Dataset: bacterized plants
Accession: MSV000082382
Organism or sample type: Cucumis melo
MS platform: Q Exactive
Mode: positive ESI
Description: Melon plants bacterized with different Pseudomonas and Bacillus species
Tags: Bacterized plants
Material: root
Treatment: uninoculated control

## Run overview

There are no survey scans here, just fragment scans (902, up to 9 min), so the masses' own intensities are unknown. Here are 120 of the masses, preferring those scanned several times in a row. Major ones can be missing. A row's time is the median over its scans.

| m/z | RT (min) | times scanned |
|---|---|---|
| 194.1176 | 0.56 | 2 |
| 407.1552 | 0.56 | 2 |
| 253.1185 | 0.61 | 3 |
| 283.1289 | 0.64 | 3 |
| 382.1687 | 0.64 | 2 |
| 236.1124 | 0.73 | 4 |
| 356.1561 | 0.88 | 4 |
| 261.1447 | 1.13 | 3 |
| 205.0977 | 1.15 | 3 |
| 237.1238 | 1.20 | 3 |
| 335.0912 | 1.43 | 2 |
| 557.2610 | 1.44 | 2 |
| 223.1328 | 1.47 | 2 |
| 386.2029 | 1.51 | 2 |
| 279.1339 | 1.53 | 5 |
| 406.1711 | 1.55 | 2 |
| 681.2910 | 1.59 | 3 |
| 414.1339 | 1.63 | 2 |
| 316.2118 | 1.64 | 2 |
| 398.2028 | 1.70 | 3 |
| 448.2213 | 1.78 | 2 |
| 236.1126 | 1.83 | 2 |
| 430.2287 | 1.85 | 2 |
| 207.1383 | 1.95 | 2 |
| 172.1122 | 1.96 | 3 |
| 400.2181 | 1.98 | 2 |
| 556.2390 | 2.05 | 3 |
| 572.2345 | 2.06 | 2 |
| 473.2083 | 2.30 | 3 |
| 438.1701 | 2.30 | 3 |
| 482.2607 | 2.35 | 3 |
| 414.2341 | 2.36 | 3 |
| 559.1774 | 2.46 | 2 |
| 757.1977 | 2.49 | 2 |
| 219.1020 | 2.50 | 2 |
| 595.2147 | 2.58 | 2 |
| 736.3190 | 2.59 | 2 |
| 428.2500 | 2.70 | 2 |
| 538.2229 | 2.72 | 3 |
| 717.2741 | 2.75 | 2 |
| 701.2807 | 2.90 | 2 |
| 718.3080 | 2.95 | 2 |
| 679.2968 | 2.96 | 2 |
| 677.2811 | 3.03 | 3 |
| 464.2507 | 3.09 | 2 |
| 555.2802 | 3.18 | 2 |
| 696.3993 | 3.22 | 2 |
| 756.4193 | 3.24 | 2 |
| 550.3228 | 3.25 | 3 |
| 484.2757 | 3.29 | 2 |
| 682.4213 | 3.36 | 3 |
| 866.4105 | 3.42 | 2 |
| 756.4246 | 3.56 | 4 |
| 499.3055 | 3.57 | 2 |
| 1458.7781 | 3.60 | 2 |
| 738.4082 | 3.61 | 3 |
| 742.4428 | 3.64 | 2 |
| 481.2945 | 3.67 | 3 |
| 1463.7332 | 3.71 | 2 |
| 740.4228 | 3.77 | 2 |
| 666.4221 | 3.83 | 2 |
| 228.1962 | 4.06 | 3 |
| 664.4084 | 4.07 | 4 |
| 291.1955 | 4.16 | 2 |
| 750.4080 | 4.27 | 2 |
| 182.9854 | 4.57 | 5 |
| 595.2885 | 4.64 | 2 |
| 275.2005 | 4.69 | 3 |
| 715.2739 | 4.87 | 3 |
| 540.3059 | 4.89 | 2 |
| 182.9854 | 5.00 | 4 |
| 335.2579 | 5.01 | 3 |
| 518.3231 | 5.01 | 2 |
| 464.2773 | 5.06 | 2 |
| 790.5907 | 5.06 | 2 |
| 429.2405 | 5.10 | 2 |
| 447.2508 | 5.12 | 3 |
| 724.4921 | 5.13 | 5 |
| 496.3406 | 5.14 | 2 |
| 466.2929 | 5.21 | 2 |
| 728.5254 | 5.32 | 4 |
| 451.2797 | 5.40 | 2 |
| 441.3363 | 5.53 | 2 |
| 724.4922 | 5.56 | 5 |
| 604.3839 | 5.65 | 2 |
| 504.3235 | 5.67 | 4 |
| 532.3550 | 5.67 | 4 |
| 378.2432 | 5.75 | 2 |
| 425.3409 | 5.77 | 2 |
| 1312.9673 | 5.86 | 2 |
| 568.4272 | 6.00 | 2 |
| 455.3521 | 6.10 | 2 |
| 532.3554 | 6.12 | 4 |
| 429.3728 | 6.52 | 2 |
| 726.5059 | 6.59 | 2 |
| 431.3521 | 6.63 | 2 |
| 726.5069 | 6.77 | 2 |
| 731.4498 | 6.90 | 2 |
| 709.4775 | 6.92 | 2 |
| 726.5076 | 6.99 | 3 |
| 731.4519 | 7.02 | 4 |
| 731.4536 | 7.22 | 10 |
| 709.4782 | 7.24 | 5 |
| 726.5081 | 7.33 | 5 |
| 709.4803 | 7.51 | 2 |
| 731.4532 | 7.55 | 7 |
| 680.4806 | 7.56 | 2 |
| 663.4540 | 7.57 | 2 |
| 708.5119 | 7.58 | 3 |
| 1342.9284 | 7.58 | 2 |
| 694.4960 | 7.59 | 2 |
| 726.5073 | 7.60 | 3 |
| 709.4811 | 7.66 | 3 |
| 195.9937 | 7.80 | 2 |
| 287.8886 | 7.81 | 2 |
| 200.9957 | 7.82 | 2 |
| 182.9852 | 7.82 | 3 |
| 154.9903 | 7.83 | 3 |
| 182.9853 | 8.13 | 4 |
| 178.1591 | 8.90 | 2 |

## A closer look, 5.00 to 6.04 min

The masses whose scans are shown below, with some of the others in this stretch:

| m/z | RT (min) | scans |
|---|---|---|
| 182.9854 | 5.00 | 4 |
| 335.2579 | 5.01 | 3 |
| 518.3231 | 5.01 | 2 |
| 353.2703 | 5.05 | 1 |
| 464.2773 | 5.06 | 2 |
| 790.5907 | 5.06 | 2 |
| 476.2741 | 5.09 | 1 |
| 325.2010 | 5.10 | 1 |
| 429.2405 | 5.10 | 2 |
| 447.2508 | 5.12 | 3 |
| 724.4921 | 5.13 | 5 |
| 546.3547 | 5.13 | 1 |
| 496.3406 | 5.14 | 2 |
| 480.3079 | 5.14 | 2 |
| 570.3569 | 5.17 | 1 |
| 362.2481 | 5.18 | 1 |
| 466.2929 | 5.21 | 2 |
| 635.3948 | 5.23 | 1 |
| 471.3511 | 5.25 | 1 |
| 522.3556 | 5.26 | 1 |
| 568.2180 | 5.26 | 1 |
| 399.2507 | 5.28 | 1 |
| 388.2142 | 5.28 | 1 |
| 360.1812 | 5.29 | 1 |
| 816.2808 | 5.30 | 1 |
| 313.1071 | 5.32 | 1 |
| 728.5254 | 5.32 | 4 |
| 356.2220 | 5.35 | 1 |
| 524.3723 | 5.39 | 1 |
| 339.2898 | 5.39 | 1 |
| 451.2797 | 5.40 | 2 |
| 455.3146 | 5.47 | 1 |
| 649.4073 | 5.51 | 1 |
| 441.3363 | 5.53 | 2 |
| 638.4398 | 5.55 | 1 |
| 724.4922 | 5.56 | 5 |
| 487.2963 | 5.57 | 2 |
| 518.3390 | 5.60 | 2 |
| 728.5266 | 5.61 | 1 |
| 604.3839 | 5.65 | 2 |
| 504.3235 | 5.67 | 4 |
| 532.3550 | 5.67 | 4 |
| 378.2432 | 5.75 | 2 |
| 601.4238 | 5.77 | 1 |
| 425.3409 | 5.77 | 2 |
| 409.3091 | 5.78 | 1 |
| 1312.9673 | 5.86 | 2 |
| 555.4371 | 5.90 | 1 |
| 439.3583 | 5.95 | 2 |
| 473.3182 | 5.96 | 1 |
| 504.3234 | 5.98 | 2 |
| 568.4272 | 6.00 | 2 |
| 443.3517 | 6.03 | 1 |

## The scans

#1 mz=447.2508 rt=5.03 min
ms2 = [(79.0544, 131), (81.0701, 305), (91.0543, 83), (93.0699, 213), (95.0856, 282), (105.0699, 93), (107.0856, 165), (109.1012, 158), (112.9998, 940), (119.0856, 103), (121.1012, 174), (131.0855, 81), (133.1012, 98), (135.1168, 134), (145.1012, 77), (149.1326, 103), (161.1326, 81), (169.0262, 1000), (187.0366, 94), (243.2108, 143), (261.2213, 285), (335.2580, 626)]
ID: C22H40O7P+; most likely C22H39O7P as [M+H]+. No structure assigned. Confidence 0.98.
Peak assignments:
- 335.2580 C21H35O3+ (CH5O4P lost)
- 261.2213 C18H29O+ (C4H11O6P lost)
- 243.2108 C18H27+
- 187.0366 C4H12O6P+
- 169.0262 C4H10O5P+
- 161.1326 C12H17+
- 149.1326 C11H17+
- 145.1012 C11H13+
- 135.1168 C10H15+
- 133.1012 C10H13+
- 131.0855 C10H11+
- 121.1012 C9H13+
- 119.0856 C9H11+
- 112.9998 CH6O4P+
- 109.1012 C8H13+
- 107.0856 C8H11+
- 105.0699 C8H9+
- 95.0856 C7H11+
- 93.0699 C7H9+
- 91.0543 C7H7+
- 81.0701 C6H9+
- 79.0544 C6H7+
Ranked candidates for C22H39O7P [M+H]+:
- CCC=CCC=CCC=CCCCCCCCC(=O)OCC(O)COP(=O)(O)OC (in silico) 11%
- CCC=CCC=CCC=CCCCCCCCC(=O)OC(CO)COP(=O)(O)OC (in silico) 4%
- none of these 85%

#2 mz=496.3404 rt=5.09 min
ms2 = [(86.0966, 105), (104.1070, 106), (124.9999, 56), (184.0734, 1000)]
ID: lysophosphatidylcholine; LPC 16:0; C24H50NO7P; [M+H]+. The spectrum gives chain length, not branching or attachment site.
Peak assignments:
- 184.0734 C5H15NO4P+
- 124.9999 C2H6O4P+
- 104.1070 C5H14NO+
- 86.0966 C5H12N+

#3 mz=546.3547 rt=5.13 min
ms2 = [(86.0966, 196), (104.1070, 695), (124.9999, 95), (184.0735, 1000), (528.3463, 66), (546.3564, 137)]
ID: LPC 20:3, C28H52NO7P, [M+H]+; lysophosphatidylcholine by its class-specific fragments. The chain is known only by its carbons and double bonds.
Peak assignments:
- 546.3564 C28H53NO7P+ precursor
- 528.3463 C28H51NO6P+ (H2O lost)
- 184.0735 C5H15NO4P+
- 124.9999 C2H6O4P+
- 104.1070 C5H14NO+
- 86.0966 C5H12N+

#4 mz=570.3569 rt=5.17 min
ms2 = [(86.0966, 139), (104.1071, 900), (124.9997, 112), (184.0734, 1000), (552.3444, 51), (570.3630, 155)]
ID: LPC 22:5, C30H52NO7P, [M+H]+; lysophosphatidylcholine by its class-specific fragments. Double-bond position and branching are not determined.
Peak assignments:
- 552.3444 C30H51NO6P+ (H2O lost)
- 184.0734 C5H15NO4P+
- 124.9997 C2H6O4P+
- 104.1071 C5H14NO+
- 86.0966 C5H12N+

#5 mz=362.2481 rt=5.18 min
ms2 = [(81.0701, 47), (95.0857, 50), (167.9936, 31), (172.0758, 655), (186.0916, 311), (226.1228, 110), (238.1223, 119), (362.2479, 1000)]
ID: Ion formula C25H32NO+; adduct and structure open. Confidence 0.99.
Peak assignments:
- 362.2479 C25H32NO+ precursor
- 238.1223 C16H16NO+ (C9H16 lost)
- 226.1228 C15H16NO+ (C10H16 lost)
- 186.0916 C12H12NO+ (C13H20 lost)
- 172.0758 C11H10NO+ (C14H22 lost)
- 95.0857 C7H11+
- 81.0701 C6H9+

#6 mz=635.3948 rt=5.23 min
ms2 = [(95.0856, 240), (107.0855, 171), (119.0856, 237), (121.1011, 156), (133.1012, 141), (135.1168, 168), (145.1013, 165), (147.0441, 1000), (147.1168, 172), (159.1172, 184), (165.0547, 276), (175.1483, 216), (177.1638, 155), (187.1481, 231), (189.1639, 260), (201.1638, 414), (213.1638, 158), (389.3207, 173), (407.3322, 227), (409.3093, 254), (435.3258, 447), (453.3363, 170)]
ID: C39H55O7+; most likely C39H54O7 as [M+H]+. No structure assigned. Confidence 0.99.
Peak assignments:
- 453.3363 C30H45O3+ (C9H10O4 lost)
- 435.3258 C30H43O2+
- 409.3093 C28H41O2+
- 407.3322 C29H43O+
- 389.3207 C29H41+
- 213.1638 C16H21+
- 201.1638 C15H21+
- 189.1639 C14H21+
- 187.1481 C14H19+
- 177.1638 C13H21+
- 175.1483 C13H19+
- 165.0547 C9H9O3+
- 159.1172 C12H15+
- 147.1168 C11H15+
- 147.0441 C9H7O2+
- 145.1013 C11H13+
- 135.1168 C10H15+
- 133.1012 C10H13+
- 121.1011 C9H13+
- 119.0856 C9H11+
- 107.0855 C8H11+
- 95.0856 C7H11+

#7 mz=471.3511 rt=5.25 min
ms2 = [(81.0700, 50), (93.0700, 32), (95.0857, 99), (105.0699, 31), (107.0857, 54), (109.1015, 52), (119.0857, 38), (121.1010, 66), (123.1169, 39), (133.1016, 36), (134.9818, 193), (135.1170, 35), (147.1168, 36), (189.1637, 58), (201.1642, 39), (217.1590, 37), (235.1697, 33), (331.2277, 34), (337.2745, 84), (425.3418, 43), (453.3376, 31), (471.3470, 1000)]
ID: Small ions: 147.1168 C11H15+, 135.1170 C10H15+, 133.1016 C10H13+, 123.1169 C9H15+, 121.1010 C9H13+, 119.0857 C9H11+, 109.1015 C8H13+, 107.0857 C8H11+, 105.0699 C8H9+, 95.0857 C7H11+, 93.0700 C7H9+, 81.0700 C6H9+. No formula scored well. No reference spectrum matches.

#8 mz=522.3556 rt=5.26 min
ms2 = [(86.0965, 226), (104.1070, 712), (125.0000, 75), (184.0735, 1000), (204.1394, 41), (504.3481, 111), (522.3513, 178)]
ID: Lipid: LPC 18:1 (C26H52NO7P, [M+H]+).
Peak assignments:
- 522.3513 C26H53NO7P+ precursor
- 504.3481 C26H51NO6P+ (H2O lost)
- 204.1394 C13H18NO+
- 184.0735 C5H15NO4P+
- 125.0000 C2H6O4P+
- 104.1070 C5H14NO+
- 86.0965 C5H12N+

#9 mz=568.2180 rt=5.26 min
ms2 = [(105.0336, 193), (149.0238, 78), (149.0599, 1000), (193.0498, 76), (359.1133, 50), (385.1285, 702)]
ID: Formula candidates: C30H34NO10+, score 0.52. Under C30H34NO10+: peaks explained: 385.1285 C21H21O7+, 359.1133 C19H19O7+, 193.0498 C10H9O4+, 149.0599 C9H9O2+, 149.0238 C8H5O3+, 105.0336 C7H5O+. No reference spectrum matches.

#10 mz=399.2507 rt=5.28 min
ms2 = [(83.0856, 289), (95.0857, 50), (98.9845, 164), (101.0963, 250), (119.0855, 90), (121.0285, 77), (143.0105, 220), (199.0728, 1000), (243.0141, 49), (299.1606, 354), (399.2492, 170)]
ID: [M+H]+ of C18H39O7P. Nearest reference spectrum Tri(butoxyethyl)phosphate, O(CCCC)CCOP(=O)(OCCOCCCC)OCCOCCCC; the fit is partial, so an isomer is as likely.
Peak assignments:
- 399.2492 C18H40O7P+ precursor
- 299.1606 C12H28O6P+ (C6H12O lost)
- 199.0728 C6H16O5P+
- 143.0105 C2H8O5P+
- 101.0963 C6H13O+
- 98.9845 H4O4P+
- 83.0856 C6H11+

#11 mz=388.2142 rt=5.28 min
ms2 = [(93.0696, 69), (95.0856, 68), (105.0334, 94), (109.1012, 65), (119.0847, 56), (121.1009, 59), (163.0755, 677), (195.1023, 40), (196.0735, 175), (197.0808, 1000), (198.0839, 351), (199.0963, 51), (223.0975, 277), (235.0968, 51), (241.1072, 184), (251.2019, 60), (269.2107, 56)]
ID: Best ion formula, uncertain: C22H30NO5+. A better scan would help confirm this. Confidence 0.80.
Peak assignments:
- 251.2019 C16H27O2+ (C6H3NO3 lost)
- 241.1072 C12H17O5+ (C10H13N lost)
- 235.0968 C13H15O4+ (C9H15NO lost)
- 223.0975 C12H15O4+ (C10H15NO lost)
- 199.0963 C10H15O4+ (C12H15NO lost)
- 197.0808 C10H13O4+ (C12H17NO lost)
- 196.0735 C10H12O4+•
- 195.1023 C11H15O3+ (C11H15NO2 lost)
- 163.0755 C10H11O2+
- 121.1009 C9H13+
- 119.0847 C9H11+
- 109.1012 C8H13+
- 105.0334 C7H5O+
- 95.0856 C7H11+
- 93.0696 C7H9+

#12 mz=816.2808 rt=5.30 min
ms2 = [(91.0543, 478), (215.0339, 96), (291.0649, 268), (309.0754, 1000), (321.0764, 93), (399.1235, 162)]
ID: Best ion formula, uncertain: C50H42NO10+. Confidence 0.67.
Peak assignments:
- 399.1235 C25H19O5+
- 321.0764 C19H13O5+
- 309.0754 C18H13O5+
- 291.0649 C18H11O4+
- 215.0339 C12H7O4+
- 91.0543 C7H7+
Ranked candidates for C50H38O10 [M+NH4]+:
- O=C(Cc1ccccc1)Oc1c(OC(=O)Cc2ccccc2)c(-c2ccc(O)cc2)c(OC(=O)Cc2ccccc2)c(OC(=O)Cc2ccccc2)c1-c1ccc(O)cc1 45%
- none of these 55%

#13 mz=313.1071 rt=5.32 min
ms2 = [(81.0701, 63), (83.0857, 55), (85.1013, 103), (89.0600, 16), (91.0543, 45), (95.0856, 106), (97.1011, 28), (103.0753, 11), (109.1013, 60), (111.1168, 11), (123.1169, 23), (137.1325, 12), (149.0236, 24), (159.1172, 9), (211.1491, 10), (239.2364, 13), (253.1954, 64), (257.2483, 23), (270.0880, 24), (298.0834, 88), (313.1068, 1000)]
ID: C18H17O5+; most likely C18H16O5 as [M+H]+. No structure assigned. Confidence 0.89.
Peak assignments:
- 313.1068 C18H17O5+ precursor
- 298.0834 C17H14O5+•
- 270.0880 C16H14O4+•
- 149.0236 C8H5O3+ (C10H12O2 lost)
- 95.0856 C7H11+
- 91.0543 C7H7+
- 83.0857 C6H11+
- 81.0701 C6H9+

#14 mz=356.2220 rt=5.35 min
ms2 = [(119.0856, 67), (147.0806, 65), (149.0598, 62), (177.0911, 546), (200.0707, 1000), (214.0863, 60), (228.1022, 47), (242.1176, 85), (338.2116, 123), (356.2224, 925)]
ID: Ion formula C22H30NO3+; adduct and structure open. Confidence 1.00. Class: Pyridines and derivatives.
Peak assignments:
- 356.2224 C22H30NO3+ precursor
- 338.2116 C22H28NO2+ (H2O lost)
- 242.1176 C15H16NO2+ (C7H14O lost)
- 228.1022 C14H14NO2+ (C8H16O lost)
- 214.0863 C13H12NO2+ (C9H18O lost)
- 200.0707 C12H10NO2+ (C10H20O lost)
- 177.0911 C11H13O2+ (C11H17NO lost)
- 149.0598 C9H9O2+
- 147.0806 C10H11O+
- 119.0856 C9H11+

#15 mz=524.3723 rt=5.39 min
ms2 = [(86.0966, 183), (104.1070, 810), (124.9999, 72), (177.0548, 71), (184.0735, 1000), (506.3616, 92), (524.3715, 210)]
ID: Fragments are those of a lysophosphatidylcholine. Mass fits LPC 18:0, C26H54NO7P, as [M+H]+.
Peak assignments:
- 524.3715 C26H55NO7P+ precursor
- 506.3616 C26H53NO6P+ (H2O lost)
- 184.0735 C5H15NO4P+
- 177.0548 C10H9O3+
- 124.9999 C2H6O4P+
- 104.1070 C5H14NO+
- 86.0966 C5H12N+

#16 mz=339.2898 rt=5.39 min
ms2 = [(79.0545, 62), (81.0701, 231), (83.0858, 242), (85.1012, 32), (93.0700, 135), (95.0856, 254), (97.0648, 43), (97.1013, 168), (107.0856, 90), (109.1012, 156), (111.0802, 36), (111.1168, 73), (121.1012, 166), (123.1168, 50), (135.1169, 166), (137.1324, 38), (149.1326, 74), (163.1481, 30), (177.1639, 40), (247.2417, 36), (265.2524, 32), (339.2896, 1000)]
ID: Ion formula C21H39O3+; adduct and structure open. Confidence 1.00.
Peak assignments:
- 339.2896 C21H39O3+ precursor
- 265.2524 C18H33O+ (C3H6O2 lost)
- 247.2417 C18H31+ (C3H8O3 lost)
- 177.1639 C13H21+ (C8H18O3 lost)
- 163.1481 C12H19+ (C9H20O3 lost)
- 149.1326 C11H17+ (C10H22O3 lost)
- 137.1324 C10H17+
- 135.1169 C10H15+
- 123.1168 C9H15+
- 121.1012 C9H13+
- 111.1168 C8H15+
- 111.0802 C7H11O+
- 109.1012 C8H13+
- 107.0856 C8H11+
- 97.1013 C7H13+
- 97.0648 C6H9O+
- 95.0856 C7H11+
- 93.0700 C7H9+
- 85.1012 C6H13+
- 83.0858 C6H11+
- 81.0701 C6H9+
- 79.0545 C6H7+

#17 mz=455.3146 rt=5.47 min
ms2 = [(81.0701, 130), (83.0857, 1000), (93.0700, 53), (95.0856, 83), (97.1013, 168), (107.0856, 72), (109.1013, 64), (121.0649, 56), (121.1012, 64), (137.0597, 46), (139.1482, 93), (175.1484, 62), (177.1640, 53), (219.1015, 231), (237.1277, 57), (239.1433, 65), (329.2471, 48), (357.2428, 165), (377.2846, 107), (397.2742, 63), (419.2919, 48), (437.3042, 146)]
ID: Level 4: C29H43O4+.
Peak assignments:
- 437.3042 C29H41O3+ (H2O lost)
- 397.2742 C26H37O3+ (C3H6O lost)
- 377.2846 C27H37O+ (C2H6O3 lost)
- 357.2428 C23H33O3+ (C6H10O lost)
- 329.2471 C22H33O2+ (C7H10O2 lost)
- 239.1433 C17H19O+
- 237.1277 C17H17O+
- 219.1015 C13H15O3+
- 177.1640 C13H21+
- 175.1484 C13H19+
- 139.1482 C10H19+
- 137.0597 C8H9O2+
- 121.1012 C9H13+
- 121.0649 C8H9O+
- 109.1013 C8H13+
- 107.0856 C8H11+
- 97.1013 C7H13+
- 95.0856 C7H11+
- 93.0700 C7H9+
- 83.0857 C6H11+
- 81.0701 C6H9+

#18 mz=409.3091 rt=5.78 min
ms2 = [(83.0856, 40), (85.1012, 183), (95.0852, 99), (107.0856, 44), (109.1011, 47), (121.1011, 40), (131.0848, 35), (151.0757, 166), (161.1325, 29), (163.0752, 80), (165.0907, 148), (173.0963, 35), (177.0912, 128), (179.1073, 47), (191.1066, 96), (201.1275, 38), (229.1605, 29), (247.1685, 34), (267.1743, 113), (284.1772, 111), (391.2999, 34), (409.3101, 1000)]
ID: Precursor ion composition C28H41O2+; no structure assigned.
Peak assignments:
- 409.3101 C28H41O2+ precursor
- 391.2999 C28H39O+ (H2O lost)
- 284.1772 C19H24O2+•
- 267.1743 C19H23O+ (C9H18O lost)
- 247.1685 C16H23O2+ (C12H18 lost)
- 201.1275 C14H17O+
- 191.1066 C12H15O2+
- 179.1073 C11H15O2+
- 177.0912 C11H13O2+
- 173.0963 C12H13O+
- 165.0907 C10H13O2+
- 163.0752 C10H11O2+
- 161.1325 C12H17+
- 151.0757 C9H11O2+
- 131.0848 C10H11+
- 121.1011 C9H13+
- 109.1011 C8H13+
- 107.0856 C8H11+
- 95.0852 C7H11+
- 85.1012 C6H13+
- 83.0856 C6H11+

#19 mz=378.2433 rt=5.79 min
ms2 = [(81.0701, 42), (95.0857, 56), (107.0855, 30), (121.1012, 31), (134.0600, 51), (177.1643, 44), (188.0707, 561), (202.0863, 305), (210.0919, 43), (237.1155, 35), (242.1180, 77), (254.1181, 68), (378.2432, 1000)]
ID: Ion formula C25H32NO2+; adduct and structure open. Confidence 0.99.
Peak assignments:
- 378.2432 C25H32NO2+ precursor
- 254.1181 C16H16NO2+ (C9H16 lost)
- 242.1180 C15H16NO2+ (C10H16 lost)
- 210.0919 C14H12NO+ (C11H20O lost)
- 202.0863 C12H12NO2+ (C13H20 lost)
- 188.0707 C11H10NO2+ (C14H22 lost)
- 177.1643 C13H21+
- 134.0600 C8H8NO+
- 121.1012 C9H13+
- 107.0855 C8H11+
- 95.0857 C7H11+
- 81.0701 C6H9+

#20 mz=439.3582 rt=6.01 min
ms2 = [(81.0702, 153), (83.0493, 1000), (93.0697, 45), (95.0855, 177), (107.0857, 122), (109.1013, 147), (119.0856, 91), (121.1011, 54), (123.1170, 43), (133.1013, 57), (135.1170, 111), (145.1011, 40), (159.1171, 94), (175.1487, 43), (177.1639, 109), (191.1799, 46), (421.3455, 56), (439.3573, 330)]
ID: Ion formula C30H47O2+; adduct and structure open. Confidence 1.00. Class: Prenol lipids.
Peak assignments:
- 439.3573 C30H47O2+ precursor
- 421.3455 C30H45O+ (H2O lost)
- 191.1799 C14H23+
- 177.1639 C13H21+
- 175.1487 C13H19+
- 159.1171 C12H15+
- 145.1011 C11H13+
- 135.1170 C10H15+
- 133.1013 C10H13+
- 123.1170 C9H15+
- 121.1011 C9H13+
- 119.0856 C9H11+
- 109.1013 C8H13+
- 107.0857 C8H11+
- 95.0855 C7H11+
- 93.0697 C7H9+
- 83.0493 C5H7O+
- 81.0702 C6H9+
Ranked candidates for C30H46O2 [M+H]+:
- Olean-12-ene-3,11-dione, CC1(C)CCC2(C)CCC3(C)C(=CC(=O)C4C5(C)CCC(=O)C(C)(C)C5CCC43C)C2C1 8%
- CC1(CO)CCC2(C)CCC3(C)C(=CC(=O)C4C5(C)CC=CC(C)(C)C5CCC43C)C2C1 6%
- CC(C)=CC(=O)CC(C)C1CCC2(C)C3CCC4C(C)(C)C(=O)CCC45CC35CCC12C 4%
- none of these 82%

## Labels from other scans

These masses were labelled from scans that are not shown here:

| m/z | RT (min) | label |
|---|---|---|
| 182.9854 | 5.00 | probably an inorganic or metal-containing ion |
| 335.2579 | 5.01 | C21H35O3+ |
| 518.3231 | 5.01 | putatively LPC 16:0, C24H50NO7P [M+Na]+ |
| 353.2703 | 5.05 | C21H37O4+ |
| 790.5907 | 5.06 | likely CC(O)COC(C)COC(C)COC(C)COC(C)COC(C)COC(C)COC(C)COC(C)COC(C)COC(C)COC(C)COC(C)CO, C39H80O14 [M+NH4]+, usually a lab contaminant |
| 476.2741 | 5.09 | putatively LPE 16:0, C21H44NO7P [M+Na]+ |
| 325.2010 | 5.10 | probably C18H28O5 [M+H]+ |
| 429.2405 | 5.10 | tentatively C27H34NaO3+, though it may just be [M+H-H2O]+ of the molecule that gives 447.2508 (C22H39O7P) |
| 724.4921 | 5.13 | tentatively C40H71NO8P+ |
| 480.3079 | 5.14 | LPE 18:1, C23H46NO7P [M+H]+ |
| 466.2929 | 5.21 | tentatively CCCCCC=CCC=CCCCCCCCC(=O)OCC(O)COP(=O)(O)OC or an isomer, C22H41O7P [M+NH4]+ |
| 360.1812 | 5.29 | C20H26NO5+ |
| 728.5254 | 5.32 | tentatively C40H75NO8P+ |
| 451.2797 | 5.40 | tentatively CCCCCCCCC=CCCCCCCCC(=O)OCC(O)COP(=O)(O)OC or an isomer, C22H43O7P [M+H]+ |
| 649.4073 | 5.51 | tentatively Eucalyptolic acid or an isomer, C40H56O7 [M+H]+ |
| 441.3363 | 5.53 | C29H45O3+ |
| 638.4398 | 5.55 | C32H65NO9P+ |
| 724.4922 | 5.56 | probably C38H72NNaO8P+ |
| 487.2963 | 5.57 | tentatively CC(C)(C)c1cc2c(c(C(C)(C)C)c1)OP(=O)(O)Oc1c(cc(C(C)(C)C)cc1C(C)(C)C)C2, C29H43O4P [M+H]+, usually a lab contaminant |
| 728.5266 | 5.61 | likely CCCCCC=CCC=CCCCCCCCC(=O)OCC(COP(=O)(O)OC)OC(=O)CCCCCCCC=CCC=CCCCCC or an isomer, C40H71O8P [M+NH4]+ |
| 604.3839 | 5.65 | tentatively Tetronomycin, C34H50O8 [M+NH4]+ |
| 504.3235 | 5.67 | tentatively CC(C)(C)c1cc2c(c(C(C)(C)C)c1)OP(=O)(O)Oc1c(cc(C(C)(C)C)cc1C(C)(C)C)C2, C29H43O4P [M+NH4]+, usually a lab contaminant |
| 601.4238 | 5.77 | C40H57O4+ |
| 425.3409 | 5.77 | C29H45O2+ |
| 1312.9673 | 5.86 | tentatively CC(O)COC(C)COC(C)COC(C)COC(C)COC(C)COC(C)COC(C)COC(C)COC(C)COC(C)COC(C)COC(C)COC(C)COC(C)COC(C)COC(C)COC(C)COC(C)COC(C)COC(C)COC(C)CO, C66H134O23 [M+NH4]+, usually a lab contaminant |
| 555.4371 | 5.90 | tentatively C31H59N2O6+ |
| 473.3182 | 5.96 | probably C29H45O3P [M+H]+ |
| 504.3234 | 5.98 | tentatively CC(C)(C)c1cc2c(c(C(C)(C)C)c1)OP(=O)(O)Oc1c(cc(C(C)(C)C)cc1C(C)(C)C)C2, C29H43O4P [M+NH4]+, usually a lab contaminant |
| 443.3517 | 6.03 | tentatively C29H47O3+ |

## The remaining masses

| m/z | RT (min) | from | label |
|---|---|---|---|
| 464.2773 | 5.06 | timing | probably [M+NH4]+ of the molecule that gives 447.2508 (C22H39O7P) |
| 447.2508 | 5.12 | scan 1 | probably C22H39O7P [M+H]+ |
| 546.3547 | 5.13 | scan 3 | LPC 20:3, C28H52NO7P [M+H]+ |
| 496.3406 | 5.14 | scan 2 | LPC 16:0, C24H50NO7P [M+H]+ |
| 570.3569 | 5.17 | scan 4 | LPC 22:5, C30H52NO7P [M+H]+ |
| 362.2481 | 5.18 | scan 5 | C25H32NO+ |
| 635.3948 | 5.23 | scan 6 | probably C39H54O7 [M+H]+ |
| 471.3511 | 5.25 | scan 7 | not assigned |
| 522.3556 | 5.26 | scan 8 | LPC 18:1, C26H52NO7P [M+H]+ |
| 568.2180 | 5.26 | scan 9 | not assigned |
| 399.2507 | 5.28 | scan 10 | tentatively Tri(butoxyethyl)phosphate or an isomer, C18H39O7P [M+H]+, usually a lab contaminant |
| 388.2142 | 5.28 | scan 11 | tentatively C22H30NO5+ |
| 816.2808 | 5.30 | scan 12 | tentatively C50H42NO10+ |
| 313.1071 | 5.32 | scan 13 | probably C18H16O5 [M+H]+ |
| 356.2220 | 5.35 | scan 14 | C22H30NO3+ |
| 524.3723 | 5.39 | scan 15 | LPC 18:0, C26H54NO7P [M+H]+ |
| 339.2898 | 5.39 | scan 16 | C21H39O3+ |
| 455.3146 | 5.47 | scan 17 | C29H43O4+ |
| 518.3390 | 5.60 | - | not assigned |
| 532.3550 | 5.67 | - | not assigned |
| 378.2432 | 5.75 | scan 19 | C25H32NO2+ |
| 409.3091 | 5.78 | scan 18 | C28H41O2+ |
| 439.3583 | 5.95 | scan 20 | C30H47O2+ |
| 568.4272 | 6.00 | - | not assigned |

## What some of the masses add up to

- At 5.12 min, 2 masses probably come from one molecule, C22H39O7P: 447.2508 [M+H]+ and 464.2773 [M+NH4]+.